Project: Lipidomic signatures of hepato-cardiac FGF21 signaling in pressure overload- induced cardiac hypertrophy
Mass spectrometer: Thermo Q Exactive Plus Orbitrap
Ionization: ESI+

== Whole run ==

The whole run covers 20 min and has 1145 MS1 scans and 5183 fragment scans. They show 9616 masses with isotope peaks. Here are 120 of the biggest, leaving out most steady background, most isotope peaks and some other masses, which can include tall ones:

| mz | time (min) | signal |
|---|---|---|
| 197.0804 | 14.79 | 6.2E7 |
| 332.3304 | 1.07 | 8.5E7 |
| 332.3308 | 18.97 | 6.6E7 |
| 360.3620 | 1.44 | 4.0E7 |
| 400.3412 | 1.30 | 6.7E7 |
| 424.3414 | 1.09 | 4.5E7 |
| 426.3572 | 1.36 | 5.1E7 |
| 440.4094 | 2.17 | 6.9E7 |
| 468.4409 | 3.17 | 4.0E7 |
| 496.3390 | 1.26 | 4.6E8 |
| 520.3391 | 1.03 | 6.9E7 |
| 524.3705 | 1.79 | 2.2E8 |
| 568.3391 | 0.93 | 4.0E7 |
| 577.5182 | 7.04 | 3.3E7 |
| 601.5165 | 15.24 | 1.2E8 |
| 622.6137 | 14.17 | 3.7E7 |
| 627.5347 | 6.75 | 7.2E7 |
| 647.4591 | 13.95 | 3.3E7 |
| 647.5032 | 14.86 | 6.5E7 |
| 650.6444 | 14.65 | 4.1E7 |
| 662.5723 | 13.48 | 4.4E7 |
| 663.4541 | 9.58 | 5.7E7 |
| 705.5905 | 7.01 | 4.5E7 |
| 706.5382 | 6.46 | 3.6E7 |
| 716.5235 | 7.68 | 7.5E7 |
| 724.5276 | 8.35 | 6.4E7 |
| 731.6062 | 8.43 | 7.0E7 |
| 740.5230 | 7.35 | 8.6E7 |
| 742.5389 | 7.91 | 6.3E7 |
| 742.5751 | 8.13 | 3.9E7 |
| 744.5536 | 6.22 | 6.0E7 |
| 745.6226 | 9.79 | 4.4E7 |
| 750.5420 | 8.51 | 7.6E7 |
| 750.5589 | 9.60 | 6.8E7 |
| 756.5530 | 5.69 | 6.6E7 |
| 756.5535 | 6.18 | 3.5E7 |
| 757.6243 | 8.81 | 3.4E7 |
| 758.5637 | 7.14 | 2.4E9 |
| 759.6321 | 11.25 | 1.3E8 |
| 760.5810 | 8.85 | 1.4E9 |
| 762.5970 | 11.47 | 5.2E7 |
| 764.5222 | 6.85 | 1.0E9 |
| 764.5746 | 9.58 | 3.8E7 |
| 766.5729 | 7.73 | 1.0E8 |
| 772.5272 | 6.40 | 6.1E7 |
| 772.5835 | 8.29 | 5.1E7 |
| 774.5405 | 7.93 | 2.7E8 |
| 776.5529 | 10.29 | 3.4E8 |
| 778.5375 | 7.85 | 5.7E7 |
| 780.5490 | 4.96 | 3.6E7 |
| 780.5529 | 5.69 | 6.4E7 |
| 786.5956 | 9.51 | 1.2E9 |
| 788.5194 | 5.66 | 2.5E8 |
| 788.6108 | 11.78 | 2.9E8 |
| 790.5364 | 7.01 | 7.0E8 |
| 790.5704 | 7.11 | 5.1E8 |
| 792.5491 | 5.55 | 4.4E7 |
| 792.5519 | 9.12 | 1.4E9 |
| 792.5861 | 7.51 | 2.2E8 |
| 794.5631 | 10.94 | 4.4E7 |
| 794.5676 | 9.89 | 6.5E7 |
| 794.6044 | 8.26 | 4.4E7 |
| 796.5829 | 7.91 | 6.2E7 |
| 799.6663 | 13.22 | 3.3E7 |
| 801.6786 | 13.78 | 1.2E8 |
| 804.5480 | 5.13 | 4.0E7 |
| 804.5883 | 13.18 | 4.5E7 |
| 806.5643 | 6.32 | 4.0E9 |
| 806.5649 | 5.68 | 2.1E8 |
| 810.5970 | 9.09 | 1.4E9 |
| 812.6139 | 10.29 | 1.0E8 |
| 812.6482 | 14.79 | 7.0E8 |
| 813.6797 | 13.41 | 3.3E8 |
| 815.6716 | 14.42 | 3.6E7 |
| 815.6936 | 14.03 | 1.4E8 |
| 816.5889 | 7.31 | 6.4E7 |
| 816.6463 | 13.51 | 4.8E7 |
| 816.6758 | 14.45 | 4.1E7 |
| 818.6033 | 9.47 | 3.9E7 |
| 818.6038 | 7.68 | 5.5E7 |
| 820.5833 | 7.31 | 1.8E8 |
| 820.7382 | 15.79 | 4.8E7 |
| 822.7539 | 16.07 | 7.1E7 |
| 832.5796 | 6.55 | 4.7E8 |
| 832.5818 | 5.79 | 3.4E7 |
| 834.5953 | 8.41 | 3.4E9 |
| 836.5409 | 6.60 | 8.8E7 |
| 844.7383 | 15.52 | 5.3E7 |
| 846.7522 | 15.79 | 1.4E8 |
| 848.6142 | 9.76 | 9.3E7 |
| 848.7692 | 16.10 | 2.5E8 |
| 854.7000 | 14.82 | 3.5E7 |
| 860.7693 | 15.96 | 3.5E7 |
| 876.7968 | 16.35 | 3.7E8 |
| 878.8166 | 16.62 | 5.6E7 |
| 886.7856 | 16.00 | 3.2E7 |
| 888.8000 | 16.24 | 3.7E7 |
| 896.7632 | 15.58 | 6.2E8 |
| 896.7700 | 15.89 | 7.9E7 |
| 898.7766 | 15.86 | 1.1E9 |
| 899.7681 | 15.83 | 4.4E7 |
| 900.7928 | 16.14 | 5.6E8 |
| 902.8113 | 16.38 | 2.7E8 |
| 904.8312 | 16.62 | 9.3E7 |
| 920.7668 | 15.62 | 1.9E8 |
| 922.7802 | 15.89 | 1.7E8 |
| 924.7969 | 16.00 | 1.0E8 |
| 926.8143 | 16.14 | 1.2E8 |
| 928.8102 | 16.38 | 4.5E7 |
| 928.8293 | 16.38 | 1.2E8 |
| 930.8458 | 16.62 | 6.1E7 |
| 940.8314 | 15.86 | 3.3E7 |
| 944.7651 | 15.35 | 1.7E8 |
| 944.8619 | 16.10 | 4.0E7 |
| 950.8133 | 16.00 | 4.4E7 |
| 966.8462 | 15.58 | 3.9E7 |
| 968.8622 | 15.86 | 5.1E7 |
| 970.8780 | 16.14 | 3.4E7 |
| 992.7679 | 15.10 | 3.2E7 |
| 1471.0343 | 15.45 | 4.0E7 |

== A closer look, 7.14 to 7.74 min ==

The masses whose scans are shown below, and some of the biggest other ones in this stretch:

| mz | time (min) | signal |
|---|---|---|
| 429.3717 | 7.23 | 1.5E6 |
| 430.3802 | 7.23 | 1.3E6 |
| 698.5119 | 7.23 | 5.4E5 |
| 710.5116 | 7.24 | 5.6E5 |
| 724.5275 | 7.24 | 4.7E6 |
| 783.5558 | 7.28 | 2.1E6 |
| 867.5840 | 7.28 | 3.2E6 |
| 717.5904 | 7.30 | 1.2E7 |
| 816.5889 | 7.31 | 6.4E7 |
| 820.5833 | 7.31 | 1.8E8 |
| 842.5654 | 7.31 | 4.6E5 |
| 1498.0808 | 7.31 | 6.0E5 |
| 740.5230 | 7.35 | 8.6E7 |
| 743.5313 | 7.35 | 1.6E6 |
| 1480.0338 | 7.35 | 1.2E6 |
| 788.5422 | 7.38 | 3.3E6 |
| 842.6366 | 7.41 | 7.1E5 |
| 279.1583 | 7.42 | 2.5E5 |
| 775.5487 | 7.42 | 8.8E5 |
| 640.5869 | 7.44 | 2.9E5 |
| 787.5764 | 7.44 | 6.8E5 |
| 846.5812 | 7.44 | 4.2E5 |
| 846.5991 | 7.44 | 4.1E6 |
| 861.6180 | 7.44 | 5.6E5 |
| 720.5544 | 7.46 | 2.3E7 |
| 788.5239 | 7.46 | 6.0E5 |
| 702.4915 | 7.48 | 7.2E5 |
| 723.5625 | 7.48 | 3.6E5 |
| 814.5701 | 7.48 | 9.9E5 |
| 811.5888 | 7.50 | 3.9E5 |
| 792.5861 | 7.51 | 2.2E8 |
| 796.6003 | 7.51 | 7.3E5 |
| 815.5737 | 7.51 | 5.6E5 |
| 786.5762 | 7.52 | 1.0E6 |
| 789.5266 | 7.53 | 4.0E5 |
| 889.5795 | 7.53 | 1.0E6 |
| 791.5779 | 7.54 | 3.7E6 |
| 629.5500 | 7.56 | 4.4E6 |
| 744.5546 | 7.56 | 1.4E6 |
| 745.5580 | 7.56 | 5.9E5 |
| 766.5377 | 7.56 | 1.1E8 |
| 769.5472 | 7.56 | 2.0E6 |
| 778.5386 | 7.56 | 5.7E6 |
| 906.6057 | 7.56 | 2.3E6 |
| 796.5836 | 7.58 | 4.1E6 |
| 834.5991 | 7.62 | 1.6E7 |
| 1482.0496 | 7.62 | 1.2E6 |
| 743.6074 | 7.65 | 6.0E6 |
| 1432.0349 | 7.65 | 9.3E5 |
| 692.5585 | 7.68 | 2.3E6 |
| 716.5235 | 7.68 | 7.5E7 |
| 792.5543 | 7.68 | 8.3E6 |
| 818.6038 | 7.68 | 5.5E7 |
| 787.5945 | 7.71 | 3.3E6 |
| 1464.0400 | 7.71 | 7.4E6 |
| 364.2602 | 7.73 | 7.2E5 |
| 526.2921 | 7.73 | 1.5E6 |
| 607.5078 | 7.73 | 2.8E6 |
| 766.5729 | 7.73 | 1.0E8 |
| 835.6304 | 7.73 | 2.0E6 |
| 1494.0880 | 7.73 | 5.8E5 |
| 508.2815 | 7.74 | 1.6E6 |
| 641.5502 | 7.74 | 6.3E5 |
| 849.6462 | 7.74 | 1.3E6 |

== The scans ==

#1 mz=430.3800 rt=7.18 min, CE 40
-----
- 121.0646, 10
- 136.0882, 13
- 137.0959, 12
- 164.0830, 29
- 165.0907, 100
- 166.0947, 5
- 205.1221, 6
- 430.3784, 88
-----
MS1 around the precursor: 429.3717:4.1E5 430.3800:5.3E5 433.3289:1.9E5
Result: Tentative formulas, best first: C27H48N3O+ 0.09. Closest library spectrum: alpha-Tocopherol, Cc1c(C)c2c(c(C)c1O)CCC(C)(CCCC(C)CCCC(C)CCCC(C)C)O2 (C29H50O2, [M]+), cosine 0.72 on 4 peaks; too weak to name it.

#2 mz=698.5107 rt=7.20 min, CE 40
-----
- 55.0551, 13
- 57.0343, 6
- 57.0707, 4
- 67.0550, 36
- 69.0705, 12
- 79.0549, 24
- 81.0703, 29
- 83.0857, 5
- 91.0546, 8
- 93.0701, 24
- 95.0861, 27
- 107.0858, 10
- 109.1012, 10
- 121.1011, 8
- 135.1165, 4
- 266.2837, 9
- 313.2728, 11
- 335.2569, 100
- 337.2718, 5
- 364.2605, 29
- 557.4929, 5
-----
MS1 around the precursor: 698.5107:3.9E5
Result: C39H73NO7P+; most likely C39H72NO7P as [M+H]+. No structure assigned. Confidence 0.97. Class: Glycerophospholipids.
Annotated peaks:
- 557.4929 C37H65O3+
- 364.2605 C18H39NO4P+
- 335.2569 C21H35O3+
- 313.2728 C19H37O3+
- 266.2837 C18H36N+
- 135.1165 C10H15+
- 121.1011 C9H13+
- 109.1012 C8H13+
- 107.0858 C8H11+
- 95.0861 C7H11+
- 93.0701 C7H9+
- 91.0546 C7H7+
- 83.0857 C6H11+
- 81.0703 C6H9+
- 79.0549 C6H7+
- 69.0705 C5H9+
- 67.0550 C5H7+
- 57.0707 C4H9+
- 57.0343 C3H5O+
- 55.0551 C4H7+

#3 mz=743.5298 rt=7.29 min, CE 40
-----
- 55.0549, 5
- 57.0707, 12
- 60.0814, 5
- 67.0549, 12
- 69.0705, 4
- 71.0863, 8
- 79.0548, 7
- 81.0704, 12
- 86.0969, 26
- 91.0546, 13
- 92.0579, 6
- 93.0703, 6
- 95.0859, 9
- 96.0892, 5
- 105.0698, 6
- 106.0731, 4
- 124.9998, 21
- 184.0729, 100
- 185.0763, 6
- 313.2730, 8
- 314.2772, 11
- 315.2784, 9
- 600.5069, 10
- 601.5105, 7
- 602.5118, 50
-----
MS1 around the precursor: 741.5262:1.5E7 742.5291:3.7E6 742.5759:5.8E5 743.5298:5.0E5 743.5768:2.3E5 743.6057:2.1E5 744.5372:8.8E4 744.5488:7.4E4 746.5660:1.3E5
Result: Ion formula probably C40H76N2O8P+. Confidence 0.80.
Annotated peaks:
- 313.2730 C19H37O3+
- 124.9998 C2H6O4P+
- 105.0698 C8H9+
- 95.0859 C7H11+
- 93.0703 C7H9+
- 91.0546 C7H7+
- 86.0969 C5H12N+
- 81.0704 C6H9+
- 79.0548 C6H7+
- 71.0863 C5H11+
- 69.0705 C5H9+
- 67.0549 C5H7+
- 60.0814 C3H10N+
- 57.0707 C4H9+
- 55.0549 C4H7+

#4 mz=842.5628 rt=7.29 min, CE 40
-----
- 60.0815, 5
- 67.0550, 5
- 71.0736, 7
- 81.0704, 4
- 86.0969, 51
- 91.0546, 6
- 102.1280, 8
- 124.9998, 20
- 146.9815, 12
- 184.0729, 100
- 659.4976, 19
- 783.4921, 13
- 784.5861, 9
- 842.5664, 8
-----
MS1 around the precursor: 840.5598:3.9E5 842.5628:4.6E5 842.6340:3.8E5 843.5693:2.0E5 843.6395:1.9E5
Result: Ion formula probably C47H82NNaO8P+. Confidence 0.79. Class: Glycerophospholipids.
Annotated peaks:
- 842.5664 precursor
- 783.4921 C44H73NaO8P+
- 146.9815 C2H5NaO4P+
- 102.1280 C6H16N+
- 91.0546 C7H7+
- 86.0969 C5H12N+
- 81.0704 C6H9+
- 67.0550 C5H7+
- 60.0815 C3H10N+

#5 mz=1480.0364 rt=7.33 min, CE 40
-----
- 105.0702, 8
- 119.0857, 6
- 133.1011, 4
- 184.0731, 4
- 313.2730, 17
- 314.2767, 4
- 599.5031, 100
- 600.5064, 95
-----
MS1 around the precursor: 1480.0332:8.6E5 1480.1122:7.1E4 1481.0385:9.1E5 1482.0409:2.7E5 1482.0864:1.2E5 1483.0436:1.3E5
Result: Composition C82H149N2O16P2+; not identified further. This ion alone may not settle the call. Much of the strong signal is not assigned to this ion.

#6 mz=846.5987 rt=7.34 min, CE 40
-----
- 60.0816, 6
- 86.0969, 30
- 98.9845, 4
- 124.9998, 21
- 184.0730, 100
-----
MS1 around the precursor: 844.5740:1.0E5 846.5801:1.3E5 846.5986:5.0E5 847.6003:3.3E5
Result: Ion formula probably C49H85NO8P+. Confidence 0.82. Class: Glycerophospholipids.
Annotated peaks:
- 124.9998 C2H6O4P+
- 98.9845 H4O4P+
- 86.0969 C5H12N+
- 60.0816 C3H10N+

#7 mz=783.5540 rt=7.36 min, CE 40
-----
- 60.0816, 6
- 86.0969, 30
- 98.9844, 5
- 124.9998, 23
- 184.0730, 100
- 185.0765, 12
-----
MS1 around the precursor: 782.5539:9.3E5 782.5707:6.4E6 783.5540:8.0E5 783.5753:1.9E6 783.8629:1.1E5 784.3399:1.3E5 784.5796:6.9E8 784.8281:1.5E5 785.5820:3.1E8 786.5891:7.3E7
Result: Low-mass fragments fit 86.0969 C5H12N+, 60.0816 C3H10N+. The spectrum may be mixed.

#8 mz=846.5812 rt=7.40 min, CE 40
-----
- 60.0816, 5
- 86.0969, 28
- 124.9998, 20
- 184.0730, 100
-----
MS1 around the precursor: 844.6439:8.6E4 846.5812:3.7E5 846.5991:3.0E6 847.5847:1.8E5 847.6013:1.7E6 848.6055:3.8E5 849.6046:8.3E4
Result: [M+H]+ of C45H84NO11P; a weak lead is CCCCCCCCCCCCCCCCC(=O)OC(COC(=O)CCCCCCC1C(O)CC(=O)C1C=CC(O)CCCCC)COP(=O)([O-])OCC[N+](C)(C)C or something close to it. Confidence 0.51. Class: Glycerophospholipids. The spectrum may be mixed.
Annotated peaks:
- 124.9998 C2H6O4P+
- 86.0969 C5H12N+
- 60.0816 C3H10N+

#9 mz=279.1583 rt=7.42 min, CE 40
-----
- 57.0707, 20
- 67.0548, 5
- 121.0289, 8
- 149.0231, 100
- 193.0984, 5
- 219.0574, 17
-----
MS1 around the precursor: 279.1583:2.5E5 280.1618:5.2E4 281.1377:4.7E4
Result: Likely Dibutyl phthalate, CCCCOC(=O)c1ccccc1C(=O)OCCCC or a close isomer (C16H22O4, [M+H]+). Confidence 0.82. Class: Benzene and substituted derivatives.
Annotated peaks:
- 149.0231 C8H5O3+
- 121.0289 C7H5O2+
- 67.0548 C5H7+
- 57.0707 C4H9+

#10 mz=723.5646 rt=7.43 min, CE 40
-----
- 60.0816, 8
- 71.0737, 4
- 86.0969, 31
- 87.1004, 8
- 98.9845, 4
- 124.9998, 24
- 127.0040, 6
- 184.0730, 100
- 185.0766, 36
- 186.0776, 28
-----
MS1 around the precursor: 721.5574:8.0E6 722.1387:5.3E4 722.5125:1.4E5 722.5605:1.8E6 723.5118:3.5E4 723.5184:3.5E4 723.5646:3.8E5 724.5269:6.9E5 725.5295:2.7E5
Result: Low-mass fragments fit 127.0040 C5H3O4+, 86.0969 C5H12N+, 60.0816 C3H10N+. Tentative formulas, best first: C38H80N2O8P+ 0.32.

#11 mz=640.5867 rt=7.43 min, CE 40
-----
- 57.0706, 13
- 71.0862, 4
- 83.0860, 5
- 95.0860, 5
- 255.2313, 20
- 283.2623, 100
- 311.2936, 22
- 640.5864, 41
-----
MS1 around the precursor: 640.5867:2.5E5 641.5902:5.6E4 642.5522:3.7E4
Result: Ion formula probably C39H78NO5+.
Annotated peaks:
- 640.5864 precursor
- 311.2936 C20H39O2+
- 283.2623 C18H35O2+
- 255.2313 C16H31O2+
- 95.0860 C7H11+
- 83.0860 C6H11+
- 71.0862 C5H11+
- 57.0706 C4H9+

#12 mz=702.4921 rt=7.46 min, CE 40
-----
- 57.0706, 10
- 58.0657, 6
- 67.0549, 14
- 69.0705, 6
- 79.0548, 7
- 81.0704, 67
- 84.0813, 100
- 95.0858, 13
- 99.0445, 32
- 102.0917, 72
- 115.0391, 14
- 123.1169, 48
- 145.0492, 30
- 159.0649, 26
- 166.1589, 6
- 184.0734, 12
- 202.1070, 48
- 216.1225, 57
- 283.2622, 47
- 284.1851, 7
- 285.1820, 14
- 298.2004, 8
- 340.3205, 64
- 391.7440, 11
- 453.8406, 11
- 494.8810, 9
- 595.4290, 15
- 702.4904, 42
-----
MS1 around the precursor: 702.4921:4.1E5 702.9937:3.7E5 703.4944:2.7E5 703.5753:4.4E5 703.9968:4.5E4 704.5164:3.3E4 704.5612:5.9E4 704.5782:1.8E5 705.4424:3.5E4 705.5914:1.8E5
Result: Tentative formulas, best first: C41H68NO8+ 0.67. Top candidate: [M+H]+ of C41H67NO8. Under C41H68NO8+: assigned product ions: 340.3205 C21H42NO2+, 298.2004 C16H28NO4+, 284.1851 C15H26NO4+, 283.2622 C18H35O2+, 216.1225 C10H18NO4+, 202.1070 C9H16NO4+, 166.1589 C11H20N+, 159.0649 C7H11O4+, 145.0492 C6H9O4+, 123.1169 C9H15+, 115.0391 C5H7O3+, 102.0917 C5H12NO+, 99.0445 C5H7O2+, 95.0858 C7H11+, 84.0813 C5H10N+, 81.0704 C6H9+, 79.0548 C6H7+, 69.0705 C5H9+, 67.0549 C5H7+, 58.0657 C3H8N+, 57.0706 C4H9+.

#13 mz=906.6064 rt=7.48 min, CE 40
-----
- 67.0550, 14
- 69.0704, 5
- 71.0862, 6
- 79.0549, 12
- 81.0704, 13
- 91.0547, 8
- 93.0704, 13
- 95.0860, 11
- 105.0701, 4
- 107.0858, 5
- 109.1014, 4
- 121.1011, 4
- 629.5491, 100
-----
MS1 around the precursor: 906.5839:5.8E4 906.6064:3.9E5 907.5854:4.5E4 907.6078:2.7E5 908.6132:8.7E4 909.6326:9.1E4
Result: Lipid: PI 38:3 (C47H85O13P, [M+NH4]+).
Annotated peaks:
- 629.5491 C41H73O4+
- 121.1011 C9H13+
- 109.1014 C8H13+
- 107.0858 C8H11+
- 105.0701 C8H9+
- 95.0860 C7H11+
- 93.0704 C7H9+
- 91.0547 C7H7+
- 81.0704 C6H9+
- 79.0549 C6H7+
- 71.0862 C5H11+
- 69.0704 C5H9+
- 67.0550 C5H7+

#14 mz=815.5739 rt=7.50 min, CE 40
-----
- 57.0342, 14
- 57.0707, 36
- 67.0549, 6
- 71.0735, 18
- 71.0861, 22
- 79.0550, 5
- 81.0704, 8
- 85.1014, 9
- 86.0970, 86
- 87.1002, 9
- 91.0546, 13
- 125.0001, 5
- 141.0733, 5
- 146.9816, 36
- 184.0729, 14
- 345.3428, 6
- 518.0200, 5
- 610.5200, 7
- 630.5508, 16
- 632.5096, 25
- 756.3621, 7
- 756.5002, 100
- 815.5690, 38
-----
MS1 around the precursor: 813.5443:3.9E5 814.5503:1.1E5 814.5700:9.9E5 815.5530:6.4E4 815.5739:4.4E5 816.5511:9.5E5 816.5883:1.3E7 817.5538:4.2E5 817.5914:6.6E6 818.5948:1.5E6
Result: Tentatively the lipid PC O-38:6 (C46H82NO7P, [M+Na]+). What was isolated is the M+1 isotope of that ion. Confidence 0.67.

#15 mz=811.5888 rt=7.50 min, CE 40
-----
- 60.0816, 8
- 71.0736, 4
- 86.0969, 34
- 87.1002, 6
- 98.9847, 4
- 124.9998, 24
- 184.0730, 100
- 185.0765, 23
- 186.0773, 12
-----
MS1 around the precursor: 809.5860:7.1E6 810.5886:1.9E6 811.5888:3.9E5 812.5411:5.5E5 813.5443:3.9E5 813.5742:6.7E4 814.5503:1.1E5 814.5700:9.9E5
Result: Ion formula probably C43H85N2NaO8P+. This ion alone may not settle the call. Confidence 0.62.
Annotated peaks:
- 86.0969 C5H12N+
- 60.0816 C3H10N+

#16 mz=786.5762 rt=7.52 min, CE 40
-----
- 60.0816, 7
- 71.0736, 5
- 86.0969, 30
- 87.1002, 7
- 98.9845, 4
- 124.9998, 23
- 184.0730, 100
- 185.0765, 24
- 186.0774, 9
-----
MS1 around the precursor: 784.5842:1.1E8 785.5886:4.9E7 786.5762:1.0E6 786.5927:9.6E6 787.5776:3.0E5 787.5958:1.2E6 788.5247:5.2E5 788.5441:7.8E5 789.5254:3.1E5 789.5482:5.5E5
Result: Ion formula probably C47H81NO6P+. The spectrum may be mixed.
Annotated peaks:
- 124.9998 C2H6O4P+
- 98.9845 H4O4P+
- 86.0969 C5H12N+
- 60.0816 C3H10N+

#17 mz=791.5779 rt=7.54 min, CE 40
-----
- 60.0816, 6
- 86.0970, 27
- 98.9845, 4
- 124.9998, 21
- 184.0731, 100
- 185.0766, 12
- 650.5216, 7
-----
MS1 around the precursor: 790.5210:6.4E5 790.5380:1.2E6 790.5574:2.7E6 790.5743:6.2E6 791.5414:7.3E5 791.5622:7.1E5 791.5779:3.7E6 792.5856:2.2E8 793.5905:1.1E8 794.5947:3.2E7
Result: Probably PC O-38:7, C46H80NO7P, as [M+H]+. What was isolated is the M+1 isotope of that ion. Confidence 0.87.

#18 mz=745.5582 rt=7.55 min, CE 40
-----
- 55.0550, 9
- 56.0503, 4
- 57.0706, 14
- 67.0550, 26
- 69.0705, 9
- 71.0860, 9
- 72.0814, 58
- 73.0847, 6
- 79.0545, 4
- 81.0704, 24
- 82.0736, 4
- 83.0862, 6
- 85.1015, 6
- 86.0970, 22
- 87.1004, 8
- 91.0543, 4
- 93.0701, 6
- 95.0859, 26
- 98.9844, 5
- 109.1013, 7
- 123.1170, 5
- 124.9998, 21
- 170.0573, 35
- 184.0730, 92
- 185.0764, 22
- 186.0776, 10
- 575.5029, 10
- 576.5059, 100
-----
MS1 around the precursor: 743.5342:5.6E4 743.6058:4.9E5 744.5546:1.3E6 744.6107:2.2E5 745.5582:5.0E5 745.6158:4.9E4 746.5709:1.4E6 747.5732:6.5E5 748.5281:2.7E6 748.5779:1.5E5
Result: [M+H]+ of C41H78NO8P; a weak lead is CCCCCCC=CCCCCCCCC(=O)OCC(COP(=O)(O)OCCN(C)C)OC(=O)CCCCCCCCC=CCCCCCCC or something close to it. Confidence 0.51. Class: Glycerophospholipids. What was isolated is the M+1 isotope of that ion.

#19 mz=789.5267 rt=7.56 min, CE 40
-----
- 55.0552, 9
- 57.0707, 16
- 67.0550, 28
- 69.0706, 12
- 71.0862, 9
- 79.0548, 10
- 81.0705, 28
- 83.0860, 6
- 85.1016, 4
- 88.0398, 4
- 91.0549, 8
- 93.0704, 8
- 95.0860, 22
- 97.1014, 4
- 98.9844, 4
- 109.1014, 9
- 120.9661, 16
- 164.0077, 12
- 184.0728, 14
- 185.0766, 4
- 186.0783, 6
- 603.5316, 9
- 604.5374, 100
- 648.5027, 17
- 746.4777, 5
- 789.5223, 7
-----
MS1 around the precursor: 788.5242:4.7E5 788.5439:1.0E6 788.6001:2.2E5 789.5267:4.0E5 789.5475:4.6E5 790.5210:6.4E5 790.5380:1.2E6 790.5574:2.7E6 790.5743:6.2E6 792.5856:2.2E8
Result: Low-mass fragments fit 109.1014 C8H13+, 95.0860 C7H11+, 93.0704 C7H9+, 91.0549 C7H7+, 83.0860 C6H11+, 81.0705 C6H9+, 79.0548 C6H7+, 71.0862 C5H11+, 69.0706 C5H9+, 67.0550 C5H7+, 57.0707 C4H9+, 55.0552 C4H7+. The spectrum may be mixed.

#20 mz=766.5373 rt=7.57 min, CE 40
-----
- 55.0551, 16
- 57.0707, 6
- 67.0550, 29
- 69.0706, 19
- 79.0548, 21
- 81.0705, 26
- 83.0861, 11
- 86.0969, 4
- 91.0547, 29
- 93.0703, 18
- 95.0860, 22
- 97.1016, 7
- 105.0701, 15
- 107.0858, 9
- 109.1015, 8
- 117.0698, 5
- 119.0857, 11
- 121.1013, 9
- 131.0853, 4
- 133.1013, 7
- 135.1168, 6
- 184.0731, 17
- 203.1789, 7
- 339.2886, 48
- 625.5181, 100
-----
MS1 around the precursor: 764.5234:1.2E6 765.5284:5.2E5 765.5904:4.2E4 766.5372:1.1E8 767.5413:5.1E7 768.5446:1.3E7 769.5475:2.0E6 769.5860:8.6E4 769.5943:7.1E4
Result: Ion formula probably C41H78NNaO8P+. Confidence 0.90. Class: Glycerophospholipids. This ion alone may not settle the call.
Annotated peaks:
- 625.5181 C39H70NaO4+
- 135.1168 C10H15+
- 133.1013 C10H13+
- 131.0853 C10H11+
- 121.1013 C9H13+
- 119.0857 C9H11+
- 117.0698 C9H9+
- 109.1015 C8H13+
- 107.0858 C8H11+
- 105.0701 C8H9+
- 97.1016 C7H13+
- 95.0860 C7H11+
- 93.0703 C7H9+
- 91.0547 C7H7+
- 86.0969 C5H12N+
- 83.0861 C6H11+
- 81.0705 C6H9+
- 79.0548 C6H7+
- 69.0706 C5H9+
- 67.0550 C5H7+
- 57.0707 C4H9+
- 55.0551 C4H7+

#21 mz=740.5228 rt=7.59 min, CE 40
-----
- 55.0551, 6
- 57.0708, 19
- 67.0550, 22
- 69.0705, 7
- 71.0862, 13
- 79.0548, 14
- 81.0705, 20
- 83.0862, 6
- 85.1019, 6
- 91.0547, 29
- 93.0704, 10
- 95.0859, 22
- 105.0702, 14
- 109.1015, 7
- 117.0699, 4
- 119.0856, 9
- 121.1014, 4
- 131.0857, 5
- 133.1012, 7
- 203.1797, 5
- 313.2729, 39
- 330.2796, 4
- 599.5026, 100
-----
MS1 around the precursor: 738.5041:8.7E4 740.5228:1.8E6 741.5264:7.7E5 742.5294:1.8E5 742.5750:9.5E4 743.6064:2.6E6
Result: PE 36:4, C41H74NO8P, [M+H]+; phosphatidylethanolamine by its class-specific fragments. Sum composition; the individual chains are not resolved.
Annotated peaks:
- 599.5026 C39H67O4+
- 330.2796 C22H36NO+
- 313.2729 C19H37O3+
- 203.1797 C15H23+
- 133.1012 C10H13+
- 131.0857 C10H11+
- 121.1014 C9H13+
- 119.0856 C9H11+
- 117.0699 C9H9+
- 109.1015 C8H13+
- 105.0702 C8H9+
- 95.0859 C7H11+
- 93.0704 C7H9+
- 91.0547 C7H7+
- 85.1019 C6H13+
- 83.0862 C6H11+
- 81.0705 C6H9+
- 79.0548 C6H7+
- 71.0862 C5H11+
- 69.0705 C5H9+
- 67.0550 C5H7+
- 57.0708 C4H9+
- 55.0551 C4H7+

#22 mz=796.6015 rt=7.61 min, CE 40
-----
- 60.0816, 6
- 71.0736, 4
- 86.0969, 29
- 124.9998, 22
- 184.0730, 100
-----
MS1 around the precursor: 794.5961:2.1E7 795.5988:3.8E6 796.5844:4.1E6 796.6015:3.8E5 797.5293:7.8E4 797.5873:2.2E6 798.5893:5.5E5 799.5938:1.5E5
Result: Tentatively the lipid PC O-38:5 (C46H84NO7P, [M+H]+). What was isolated is the M+2 isotope of that ion. Confidence 0.53. The spectrum may be mixed.

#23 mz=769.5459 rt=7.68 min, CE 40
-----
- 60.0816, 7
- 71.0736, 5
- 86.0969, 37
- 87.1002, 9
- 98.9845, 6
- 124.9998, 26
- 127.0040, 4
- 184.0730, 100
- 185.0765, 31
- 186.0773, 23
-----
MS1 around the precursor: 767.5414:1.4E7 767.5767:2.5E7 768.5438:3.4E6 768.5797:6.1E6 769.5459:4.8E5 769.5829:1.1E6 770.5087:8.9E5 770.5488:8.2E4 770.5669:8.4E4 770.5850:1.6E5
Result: Low-mass fragments fit 86.0969 C5H12N+, 60.0816 C3H10N+. The spectrum may be mixed.

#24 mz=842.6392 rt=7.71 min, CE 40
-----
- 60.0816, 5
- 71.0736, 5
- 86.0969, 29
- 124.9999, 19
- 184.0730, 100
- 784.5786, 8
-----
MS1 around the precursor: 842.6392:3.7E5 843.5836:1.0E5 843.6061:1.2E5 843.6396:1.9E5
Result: Low-mass fragments fit 86.0969 C5H12N+, 60.0816 C3H10N+.

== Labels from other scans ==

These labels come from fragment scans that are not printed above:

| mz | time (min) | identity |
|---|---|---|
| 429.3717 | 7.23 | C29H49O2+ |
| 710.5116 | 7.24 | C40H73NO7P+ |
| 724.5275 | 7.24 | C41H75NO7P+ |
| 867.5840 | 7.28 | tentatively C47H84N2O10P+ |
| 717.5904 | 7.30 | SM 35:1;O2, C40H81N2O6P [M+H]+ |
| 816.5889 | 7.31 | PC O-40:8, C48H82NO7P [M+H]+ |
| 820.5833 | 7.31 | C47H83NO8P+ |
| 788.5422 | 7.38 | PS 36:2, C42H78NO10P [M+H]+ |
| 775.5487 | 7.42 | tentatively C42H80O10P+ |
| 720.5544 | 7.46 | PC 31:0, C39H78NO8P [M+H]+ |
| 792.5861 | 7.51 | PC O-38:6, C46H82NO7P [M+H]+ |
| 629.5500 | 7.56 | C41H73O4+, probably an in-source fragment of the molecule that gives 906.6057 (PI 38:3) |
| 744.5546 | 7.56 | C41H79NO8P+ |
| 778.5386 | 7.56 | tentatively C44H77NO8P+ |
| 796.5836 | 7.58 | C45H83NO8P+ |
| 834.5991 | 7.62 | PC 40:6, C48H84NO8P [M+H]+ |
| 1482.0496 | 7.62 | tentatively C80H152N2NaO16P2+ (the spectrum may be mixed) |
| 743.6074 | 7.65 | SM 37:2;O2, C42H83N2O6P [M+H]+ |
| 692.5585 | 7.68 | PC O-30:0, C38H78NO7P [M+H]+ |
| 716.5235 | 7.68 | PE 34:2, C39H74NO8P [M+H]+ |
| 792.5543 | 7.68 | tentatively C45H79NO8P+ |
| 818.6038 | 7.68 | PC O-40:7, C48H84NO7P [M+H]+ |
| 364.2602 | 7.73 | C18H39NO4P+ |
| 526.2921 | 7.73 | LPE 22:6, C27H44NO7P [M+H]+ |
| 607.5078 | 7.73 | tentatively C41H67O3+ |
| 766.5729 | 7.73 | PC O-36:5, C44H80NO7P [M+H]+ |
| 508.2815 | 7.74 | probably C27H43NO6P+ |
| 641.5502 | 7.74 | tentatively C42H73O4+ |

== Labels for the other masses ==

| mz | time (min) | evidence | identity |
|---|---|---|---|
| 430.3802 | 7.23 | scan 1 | unknown |
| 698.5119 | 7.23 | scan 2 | probably C39H72NO7P [M+H]+ |
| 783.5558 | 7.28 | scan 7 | unknown |
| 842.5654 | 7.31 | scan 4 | tentatively C47H82NNaO8P+ |
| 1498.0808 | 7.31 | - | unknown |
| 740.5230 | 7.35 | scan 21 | PE 36:4, C41H74NO8P [M+H]+ |
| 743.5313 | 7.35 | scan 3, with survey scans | probably an isotope peak of 740.5230, and not the ion that its scan alone suggests |
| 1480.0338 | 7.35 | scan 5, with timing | probably [2M+H]+ of the molecule that gives 740.5230 (PE 36:4) |
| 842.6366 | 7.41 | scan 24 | unknown |
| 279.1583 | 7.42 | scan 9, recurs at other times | likely Dibutyl phthalate or an isomer, C16H22O4 [M+H]+, usually a lab contaminant (perhaps background, or a peak's tail) |
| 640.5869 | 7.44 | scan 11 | tentatively C39H78NO5+ |
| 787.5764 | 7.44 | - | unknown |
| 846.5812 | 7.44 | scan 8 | tentatively CCCCCCCCCCCCCCCCC(=O)OC(COC(=O)CCCCCCC1C(O)CC(=O)C1C=CC(O)CCCCC)COP(=O)([O-])OCC[N+](C)(C)C or an isomer, C45H84NO11P [M+H]+ (the spectrum may be mixed) |
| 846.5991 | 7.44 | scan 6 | tentatively C49H85NO8P+ |
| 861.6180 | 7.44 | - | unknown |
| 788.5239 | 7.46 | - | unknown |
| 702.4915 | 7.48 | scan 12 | unknown |
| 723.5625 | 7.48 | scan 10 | unknown |
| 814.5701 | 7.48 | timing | probably [M+Na]+ of the molecule that gives 792.5861 (PC O-38:6) |
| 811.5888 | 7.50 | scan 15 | tentatively C43H85N2NaO8P+ |
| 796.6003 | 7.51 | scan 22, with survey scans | probably an isotope peak of 792.5861 |
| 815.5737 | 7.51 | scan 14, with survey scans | probably an isotope peak of 814.5701 |
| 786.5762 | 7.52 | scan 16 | tentatively C47H81NO6P+ (the spectrum may be mixed) |
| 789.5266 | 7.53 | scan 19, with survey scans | probably an isotope peak of 788.5239 |
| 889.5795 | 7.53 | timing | probably [M+H]+ of the molecule that gives 906.6057 (PI 38:3) |
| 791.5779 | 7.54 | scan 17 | perhaps an isotope peak of C46H81NO7P+ |
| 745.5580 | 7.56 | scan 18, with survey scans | probably an isotope peak of 744.5546 |
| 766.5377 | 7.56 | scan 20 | tentatively C41H78NNaO8P+ |
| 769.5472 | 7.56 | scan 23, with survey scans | probably an isotope peak of 766.5377 |
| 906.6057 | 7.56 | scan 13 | PI 38:3, C47H85O13P [M+NH4]+ |
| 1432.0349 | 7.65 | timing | probably [2M+H]+ of the molecule that gives 716.5235 (PE 34:2) |
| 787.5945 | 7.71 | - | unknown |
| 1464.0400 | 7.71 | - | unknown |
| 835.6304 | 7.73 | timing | probably [M+NH4]+ of the molecule that gives 818.6038 (PC O-40:7) |
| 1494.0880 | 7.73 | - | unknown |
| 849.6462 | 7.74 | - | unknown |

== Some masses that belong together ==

- At 7.35 min, 2 masses probably come from one molecule, PE 36:4 (C41H74NO8P): 740.5230 [M+H]+ and 1480.0338 [2M+H]+.
- At 7.51 min, 2 masses probably come from one molecule, PC O-38:6 (C46H82NO7P): 792.5861 [M+H]+ and 814.5701 [M+Na]+.
- At 7.56 min, 3 masses probably come from one molecule, PI 38:3 (C47H85O13P): 906.6057 [M+NH4]+, 889.5795 [M+H]+ and 629.5500 fragment.
- At 7.68 min, 2 masses probably come from one molecule, PE 34:2 (C39H74NO8P): 716.5235 [M+H]+ and 1432.0349 [2M+H]+.
- At 7.68 min, 2 masses probably come from one molecule, PC O-40:7 (C48H84NO7P): 818.6038 [M+H]+ and 835.6304 [M+NH4]+.